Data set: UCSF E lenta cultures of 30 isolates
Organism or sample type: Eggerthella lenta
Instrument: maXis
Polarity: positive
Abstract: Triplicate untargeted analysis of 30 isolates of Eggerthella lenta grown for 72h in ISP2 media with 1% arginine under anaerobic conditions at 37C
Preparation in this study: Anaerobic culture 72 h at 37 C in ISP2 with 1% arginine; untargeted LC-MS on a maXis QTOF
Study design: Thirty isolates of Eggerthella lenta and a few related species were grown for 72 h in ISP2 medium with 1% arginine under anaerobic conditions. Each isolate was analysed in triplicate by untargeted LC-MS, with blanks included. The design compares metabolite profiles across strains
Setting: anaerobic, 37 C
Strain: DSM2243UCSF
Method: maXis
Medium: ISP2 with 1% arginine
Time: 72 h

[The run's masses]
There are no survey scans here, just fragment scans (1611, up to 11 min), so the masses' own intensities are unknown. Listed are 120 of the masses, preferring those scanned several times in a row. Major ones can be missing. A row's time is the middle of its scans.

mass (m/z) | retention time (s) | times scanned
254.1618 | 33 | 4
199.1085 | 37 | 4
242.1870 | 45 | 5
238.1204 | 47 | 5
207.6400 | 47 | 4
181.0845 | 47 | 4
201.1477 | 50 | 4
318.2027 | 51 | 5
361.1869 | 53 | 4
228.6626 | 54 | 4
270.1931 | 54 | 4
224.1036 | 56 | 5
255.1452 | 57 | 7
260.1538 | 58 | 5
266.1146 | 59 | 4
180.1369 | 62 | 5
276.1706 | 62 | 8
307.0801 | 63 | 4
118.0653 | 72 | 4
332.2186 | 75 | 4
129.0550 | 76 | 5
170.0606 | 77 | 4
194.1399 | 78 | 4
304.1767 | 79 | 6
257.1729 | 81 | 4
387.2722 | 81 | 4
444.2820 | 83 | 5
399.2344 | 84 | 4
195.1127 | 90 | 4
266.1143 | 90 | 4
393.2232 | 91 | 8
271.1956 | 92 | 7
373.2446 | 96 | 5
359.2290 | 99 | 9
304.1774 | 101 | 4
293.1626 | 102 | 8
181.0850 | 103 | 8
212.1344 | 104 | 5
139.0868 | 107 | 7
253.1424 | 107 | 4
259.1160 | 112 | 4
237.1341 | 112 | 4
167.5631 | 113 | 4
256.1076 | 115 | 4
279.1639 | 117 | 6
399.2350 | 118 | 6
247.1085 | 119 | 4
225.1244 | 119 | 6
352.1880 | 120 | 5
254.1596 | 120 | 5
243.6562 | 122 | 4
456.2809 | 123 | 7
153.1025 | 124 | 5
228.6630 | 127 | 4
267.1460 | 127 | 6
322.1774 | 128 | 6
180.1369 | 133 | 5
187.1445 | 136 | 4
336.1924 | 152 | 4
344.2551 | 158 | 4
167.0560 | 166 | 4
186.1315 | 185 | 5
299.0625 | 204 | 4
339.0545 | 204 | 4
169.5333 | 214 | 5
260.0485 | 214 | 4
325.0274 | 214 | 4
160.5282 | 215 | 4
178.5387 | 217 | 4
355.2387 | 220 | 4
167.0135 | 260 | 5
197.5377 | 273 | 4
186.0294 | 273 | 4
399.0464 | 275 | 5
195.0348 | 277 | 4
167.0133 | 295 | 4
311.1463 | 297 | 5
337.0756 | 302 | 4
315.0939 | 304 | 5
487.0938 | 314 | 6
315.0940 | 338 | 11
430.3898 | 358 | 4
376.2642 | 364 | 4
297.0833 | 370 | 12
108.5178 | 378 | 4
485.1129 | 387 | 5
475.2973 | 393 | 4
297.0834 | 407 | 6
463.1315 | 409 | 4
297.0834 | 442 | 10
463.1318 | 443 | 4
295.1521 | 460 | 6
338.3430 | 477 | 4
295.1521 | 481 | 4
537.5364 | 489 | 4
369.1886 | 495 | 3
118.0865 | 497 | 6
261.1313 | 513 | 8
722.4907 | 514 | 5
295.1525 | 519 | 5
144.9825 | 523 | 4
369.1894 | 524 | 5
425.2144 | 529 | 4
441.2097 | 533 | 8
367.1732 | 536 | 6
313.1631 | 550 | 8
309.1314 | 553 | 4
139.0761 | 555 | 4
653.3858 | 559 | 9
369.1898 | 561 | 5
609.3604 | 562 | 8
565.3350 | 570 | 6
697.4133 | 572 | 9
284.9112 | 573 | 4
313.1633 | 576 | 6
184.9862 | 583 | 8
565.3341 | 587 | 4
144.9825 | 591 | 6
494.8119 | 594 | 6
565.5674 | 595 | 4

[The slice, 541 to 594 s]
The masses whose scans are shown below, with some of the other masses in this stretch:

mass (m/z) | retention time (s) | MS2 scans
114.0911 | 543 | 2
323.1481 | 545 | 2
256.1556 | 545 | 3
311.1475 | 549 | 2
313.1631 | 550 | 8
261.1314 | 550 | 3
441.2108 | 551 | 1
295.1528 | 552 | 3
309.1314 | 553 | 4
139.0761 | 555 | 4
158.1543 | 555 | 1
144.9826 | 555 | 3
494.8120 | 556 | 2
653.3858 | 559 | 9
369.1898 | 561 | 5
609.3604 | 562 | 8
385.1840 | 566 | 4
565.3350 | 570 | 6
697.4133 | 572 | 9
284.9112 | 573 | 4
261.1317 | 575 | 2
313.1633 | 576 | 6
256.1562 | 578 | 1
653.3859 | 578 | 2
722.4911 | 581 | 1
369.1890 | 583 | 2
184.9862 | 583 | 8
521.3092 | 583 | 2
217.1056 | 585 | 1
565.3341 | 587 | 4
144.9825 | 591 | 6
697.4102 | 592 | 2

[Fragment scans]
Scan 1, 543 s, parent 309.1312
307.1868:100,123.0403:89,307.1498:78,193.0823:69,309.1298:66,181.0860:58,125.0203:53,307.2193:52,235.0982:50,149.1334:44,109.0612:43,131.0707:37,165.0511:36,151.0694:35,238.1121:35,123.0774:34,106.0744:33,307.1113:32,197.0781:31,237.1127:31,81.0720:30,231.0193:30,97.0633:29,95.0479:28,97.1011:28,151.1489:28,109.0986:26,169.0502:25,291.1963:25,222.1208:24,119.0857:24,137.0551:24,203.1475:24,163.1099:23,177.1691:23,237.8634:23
Best ion formula, uncertain: C14H22NaO6+. This spectrum alone may not be enough to confirm it.

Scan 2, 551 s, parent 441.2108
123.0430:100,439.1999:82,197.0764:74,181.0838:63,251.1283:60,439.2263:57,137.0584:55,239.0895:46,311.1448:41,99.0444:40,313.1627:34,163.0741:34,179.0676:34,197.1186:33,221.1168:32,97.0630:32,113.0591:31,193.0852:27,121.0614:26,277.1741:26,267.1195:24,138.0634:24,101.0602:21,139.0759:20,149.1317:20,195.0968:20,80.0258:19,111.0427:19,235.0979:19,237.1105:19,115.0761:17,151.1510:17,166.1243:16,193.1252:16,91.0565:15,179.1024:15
By mass alone: 115.0761 C6H11O2+, 101.0602 C5H9O2+.

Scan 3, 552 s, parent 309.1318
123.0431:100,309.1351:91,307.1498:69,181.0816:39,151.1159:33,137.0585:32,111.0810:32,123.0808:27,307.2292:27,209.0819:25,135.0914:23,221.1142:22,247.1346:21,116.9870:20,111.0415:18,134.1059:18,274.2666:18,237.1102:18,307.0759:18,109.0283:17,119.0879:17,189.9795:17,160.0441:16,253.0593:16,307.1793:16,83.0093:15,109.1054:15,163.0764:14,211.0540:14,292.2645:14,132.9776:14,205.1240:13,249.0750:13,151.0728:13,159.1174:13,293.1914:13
By mass alone: 159.1174 C12H15+, 135.0914 C8H11N2+, 111.0810 C7H11O+.

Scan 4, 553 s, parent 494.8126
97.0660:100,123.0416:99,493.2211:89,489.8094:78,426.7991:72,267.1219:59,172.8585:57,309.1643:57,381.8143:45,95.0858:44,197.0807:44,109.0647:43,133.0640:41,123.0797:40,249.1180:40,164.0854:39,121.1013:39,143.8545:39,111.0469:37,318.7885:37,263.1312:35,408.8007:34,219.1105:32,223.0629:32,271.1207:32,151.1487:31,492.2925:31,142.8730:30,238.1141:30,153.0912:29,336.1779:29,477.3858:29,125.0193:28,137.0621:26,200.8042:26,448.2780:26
By mass alone: 151.1487 C11H19+, 121.1013 C9H13+, 97.0660 C6H9O+, 95.0858 C7H11+.

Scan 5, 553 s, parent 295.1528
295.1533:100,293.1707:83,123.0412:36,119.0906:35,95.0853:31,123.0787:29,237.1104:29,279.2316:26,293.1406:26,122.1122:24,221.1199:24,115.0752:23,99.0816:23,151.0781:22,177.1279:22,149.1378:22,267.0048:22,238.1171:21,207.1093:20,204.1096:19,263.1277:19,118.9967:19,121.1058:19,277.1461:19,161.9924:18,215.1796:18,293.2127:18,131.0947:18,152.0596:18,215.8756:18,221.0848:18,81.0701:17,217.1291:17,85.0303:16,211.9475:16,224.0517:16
Mass differences fit CH4O to 263.1277. By mass alone: 99.0816 C6H11O+, 95.0853 C7H11+, 81.0701 C6H9+.

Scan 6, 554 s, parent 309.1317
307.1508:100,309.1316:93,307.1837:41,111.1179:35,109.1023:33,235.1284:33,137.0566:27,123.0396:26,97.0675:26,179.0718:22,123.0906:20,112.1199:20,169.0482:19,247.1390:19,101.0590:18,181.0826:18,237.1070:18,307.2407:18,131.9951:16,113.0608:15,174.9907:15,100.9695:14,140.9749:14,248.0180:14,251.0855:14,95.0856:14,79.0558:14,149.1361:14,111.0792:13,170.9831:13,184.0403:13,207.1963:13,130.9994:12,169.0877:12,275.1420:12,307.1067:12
By mass alone: 113.0608 C6H9O2+, 111.1179 C8H15+, 109.1023 C8H13+, 95.0856 C7H11+.

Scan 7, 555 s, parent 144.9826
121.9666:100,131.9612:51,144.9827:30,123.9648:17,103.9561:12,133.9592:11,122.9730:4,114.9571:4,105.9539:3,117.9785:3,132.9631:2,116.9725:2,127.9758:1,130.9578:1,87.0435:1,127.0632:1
Likely inorganic or metal-containing ion.

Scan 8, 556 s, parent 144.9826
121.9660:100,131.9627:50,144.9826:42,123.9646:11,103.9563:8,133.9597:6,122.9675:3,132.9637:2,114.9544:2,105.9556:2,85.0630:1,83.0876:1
Likely inorganic or metal-containing ion. This scan alone may not settle the call.

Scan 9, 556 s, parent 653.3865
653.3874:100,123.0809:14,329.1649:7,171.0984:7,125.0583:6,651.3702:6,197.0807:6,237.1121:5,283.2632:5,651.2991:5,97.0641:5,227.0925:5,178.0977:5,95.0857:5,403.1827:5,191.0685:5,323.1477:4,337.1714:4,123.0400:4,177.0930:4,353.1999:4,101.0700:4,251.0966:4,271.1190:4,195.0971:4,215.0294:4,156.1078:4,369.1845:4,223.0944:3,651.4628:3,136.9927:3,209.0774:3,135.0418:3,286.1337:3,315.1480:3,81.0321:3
By mass alone: 123.0809 C8H11O+, 95.0857 C7H11+.

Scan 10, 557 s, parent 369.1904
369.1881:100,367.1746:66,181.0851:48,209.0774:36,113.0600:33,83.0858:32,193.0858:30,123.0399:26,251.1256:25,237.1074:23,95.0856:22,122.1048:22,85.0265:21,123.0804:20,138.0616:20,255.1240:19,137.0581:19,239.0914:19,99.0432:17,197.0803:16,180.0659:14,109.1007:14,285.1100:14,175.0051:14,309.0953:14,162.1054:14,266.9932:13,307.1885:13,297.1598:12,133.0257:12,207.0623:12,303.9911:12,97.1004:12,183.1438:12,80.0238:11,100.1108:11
By mass alone: 109.1007 C8H13+, 97.1004 C7H13+, 95.0856 C7H11+, 83.0858 C6H11+, 80.0238 C3H2N3+.

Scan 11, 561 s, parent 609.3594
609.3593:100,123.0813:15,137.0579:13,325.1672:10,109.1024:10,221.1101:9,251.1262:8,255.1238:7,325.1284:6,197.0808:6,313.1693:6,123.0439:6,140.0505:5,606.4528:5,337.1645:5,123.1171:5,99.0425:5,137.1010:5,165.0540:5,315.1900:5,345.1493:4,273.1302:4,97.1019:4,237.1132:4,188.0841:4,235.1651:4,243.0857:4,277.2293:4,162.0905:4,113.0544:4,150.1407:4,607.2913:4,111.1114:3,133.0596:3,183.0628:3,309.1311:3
By mass alone: 123.1171 C9H15+, 123.0813 C8H11O+, 109.1024 C8H13+, 97.1019 C7H13+.

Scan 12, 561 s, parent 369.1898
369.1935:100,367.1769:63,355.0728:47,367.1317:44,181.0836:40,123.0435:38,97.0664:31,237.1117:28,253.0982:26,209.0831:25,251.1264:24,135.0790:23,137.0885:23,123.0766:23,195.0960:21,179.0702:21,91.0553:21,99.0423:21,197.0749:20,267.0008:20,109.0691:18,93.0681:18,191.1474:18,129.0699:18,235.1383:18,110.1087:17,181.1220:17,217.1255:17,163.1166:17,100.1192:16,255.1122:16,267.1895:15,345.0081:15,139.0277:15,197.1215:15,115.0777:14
Best ion formula, uncertain: C19H29O7+. This scan alone may not settle the call. Much of the strong signal is not assigned to this ion.

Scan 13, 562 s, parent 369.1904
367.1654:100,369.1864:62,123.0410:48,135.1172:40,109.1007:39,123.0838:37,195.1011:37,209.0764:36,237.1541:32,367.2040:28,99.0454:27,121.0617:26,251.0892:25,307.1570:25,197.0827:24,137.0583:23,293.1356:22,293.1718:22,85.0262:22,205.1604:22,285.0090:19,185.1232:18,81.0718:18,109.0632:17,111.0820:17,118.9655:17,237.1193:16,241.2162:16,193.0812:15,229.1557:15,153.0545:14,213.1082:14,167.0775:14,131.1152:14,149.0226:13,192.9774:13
By mass alone: 135.1172 C10H15+, 109.1007 C8H13+.

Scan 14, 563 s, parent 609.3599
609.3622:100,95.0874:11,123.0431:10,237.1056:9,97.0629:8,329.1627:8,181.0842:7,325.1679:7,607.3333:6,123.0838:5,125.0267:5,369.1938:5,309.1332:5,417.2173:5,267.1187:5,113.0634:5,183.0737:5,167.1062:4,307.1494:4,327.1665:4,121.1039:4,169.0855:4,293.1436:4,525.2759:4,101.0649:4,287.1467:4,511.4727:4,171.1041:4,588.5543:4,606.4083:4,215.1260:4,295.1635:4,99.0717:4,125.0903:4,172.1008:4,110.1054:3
Best ion formula, uncertain: C31H54NaO10+. This scan alone may not settle the call.

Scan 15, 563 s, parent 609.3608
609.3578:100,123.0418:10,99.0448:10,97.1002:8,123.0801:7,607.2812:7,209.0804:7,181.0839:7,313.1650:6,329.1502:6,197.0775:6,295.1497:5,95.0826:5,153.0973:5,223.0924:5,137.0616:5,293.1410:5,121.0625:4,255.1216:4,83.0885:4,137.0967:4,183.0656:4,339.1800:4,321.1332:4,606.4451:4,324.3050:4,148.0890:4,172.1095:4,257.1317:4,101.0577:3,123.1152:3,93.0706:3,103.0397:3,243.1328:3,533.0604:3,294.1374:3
Best ion formula, uncertain: C31H54NaO10+. This scan alone may not settle the call.
Assigned peaks: 609.3578 = C31H54NaO10+ precursor; 313.1650 = C16H25O6+; 295.1497 = C23H19+; 209.0804 = C11H13O4+; 183.0656 = C9H11O4+; 181.0839 = C8H14NaO3+; 148.0890 = C10H12O+•; 137.0967 = C9H13O+; 123.0801 = C8H11O+; 123.0418 = C5H8NaO2+; 121.0625 = C6H10NaO+; 103.0397 = C4H7O3+; 99.0448 = C5H7O2+; 93.0706 = C7H9+

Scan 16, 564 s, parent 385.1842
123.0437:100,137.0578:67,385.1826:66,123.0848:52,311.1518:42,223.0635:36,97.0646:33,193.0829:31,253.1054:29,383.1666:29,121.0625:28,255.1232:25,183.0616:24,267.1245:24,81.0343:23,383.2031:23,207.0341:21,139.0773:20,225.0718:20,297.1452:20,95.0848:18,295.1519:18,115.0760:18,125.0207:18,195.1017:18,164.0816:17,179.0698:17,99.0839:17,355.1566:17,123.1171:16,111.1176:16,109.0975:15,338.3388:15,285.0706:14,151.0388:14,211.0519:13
By mass alone: 123.1171 C9H15+, 115.0760 C6H11O2+, 111.1176 C8H15+, 81.0343 C5H5O+.

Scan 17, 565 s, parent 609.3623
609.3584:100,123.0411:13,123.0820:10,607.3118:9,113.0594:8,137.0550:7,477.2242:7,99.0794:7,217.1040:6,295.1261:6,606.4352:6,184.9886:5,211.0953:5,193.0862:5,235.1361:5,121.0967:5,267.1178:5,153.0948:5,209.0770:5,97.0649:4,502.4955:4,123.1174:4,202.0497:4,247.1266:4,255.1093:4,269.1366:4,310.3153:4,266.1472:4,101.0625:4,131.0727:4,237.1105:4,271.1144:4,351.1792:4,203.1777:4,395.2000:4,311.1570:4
Best ion formula, uncertain: C31H54NaO10+. This scan alone may not settle the call.

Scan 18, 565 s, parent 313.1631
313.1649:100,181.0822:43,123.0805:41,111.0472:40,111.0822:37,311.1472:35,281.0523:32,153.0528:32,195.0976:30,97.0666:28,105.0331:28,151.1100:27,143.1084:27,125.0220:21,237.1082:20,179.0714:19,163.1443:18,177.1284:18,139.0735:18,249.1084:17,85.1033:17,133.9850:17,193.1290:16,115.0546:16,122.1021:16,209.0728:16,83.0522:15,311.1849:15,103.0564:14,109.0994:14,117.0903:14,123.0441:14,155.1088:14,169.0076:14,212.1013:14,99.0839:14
Best ion formula, uncertain: C14H26NaO6+. This spectrum alone may not be enough to confirm it.

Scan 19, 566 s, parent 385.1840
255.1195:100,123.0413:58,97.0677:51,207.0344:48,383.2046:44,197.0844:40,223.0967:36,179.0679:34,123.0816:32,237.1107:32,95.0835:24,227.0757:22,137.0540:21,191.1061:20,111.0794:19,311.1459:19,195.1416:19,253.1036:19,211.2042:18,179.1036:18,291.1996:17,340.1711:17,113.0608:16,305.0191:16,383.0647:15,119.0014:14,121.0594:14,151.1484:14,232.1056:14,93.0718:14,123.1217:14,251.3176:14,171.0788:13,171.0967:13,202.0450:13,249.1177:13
By mass alone: 151.1484 C11H19+, 123.0816 C8H11O+, 113.0608 C6H9O2+.

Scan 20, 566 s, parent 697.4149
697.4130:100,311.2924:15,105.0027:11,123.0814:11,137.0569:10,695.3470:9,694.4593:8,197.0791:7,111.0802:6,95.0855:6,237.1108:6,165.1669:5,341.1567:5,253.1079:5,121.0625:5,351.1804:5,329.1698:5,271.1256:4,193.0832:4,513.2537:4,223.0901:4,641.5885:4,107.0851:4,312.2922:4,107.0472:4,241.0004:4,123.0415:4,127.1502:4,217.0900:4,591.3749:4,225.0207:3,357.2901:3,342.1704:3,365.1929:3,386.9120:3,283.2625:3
By mass alone: 123.0814 C8H11O+, 107.0851 C8H11+, 95.0855 C7H11+.

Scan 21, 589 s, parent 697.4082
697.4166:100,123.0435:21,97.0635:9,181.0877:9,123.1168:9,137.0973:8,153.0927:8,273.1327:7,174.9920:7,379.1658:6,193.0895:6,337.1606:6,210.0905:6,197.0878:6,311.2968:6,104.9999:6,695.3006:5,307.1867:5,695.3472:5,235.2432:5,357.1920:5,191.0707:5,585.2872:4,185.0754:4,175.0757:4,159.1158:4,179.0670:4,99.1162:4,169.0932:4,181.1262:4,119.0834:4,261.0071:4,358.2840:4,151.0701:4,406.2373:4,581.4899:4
By mass alone: 137.0973 C9H13O+, 123.1168 C9H15+, 99.1162 C7H15+.

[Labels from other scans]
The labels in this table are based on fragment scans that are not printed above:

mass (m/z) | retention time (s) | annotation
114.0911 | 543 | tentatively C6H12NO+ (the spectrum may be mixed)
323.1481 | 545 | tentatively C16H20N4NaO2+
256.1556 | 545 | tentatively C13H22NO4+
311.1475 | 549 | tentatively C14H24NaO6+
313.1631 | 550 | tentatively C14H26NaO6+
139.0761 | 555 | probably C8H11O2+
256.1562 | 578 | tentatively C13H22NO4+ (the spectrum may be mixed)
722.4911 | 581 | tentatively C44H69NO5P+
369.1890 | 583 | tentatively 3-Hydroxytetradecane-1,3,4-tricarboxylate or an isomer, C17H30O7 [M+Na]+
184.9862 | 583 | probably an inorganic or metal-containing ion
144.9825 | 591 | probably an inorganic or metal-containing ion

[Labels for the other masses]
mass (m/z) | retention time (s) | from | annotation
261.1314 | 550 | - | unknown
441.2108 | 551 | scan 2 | unknown
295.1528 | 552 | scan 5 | unknown
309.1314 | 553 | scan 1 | tentatively C14H22NaO6+
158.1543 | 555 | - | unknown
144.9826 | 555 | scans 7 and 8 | probably an inorganic or metal-containing ion
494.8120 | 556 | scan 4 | unknown
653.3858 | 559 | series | likely a PEG-type polymer or detergent, one of a series 44.026 Da apart in neutral mass
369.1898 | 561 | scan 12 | tentatively C19H29O7+ (the spectrum may be mixed)
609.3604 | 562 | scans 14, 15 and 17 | tentatively C31H54NaO10+, in a PEG-type series, so probably a contaminant
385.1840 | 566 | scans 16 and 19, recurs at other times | unknown (perhaps background, or a peak's tail)
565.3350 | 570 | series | likely a PEG-type polymer or detergent, one of a series 44.026 Da apart in neutral mass
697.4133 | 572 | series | likely a PEG-type polymer or detergent, one of a series 44.026 Da apart in neutral mass
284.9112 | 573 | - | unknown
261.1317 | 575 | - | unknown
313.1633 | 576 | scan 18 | tentatively C14H26NaO6+
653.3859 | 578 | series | likely a PEG-type polymer or detergent, one of a series 44.026 Da apart in neutral mass
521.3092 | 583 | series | likely a PEG-type polymer or detergent, one of a series 44.026 Da apart in neutral mass
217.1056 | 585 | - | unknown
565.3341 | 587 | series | likely a PEG-type polymer or detergent, one of a series 44.026 Da apart in neutral mass
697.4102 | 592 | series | likely a PEG-type polymer or detergent, one of a series 44.026 Da apart in neutral mass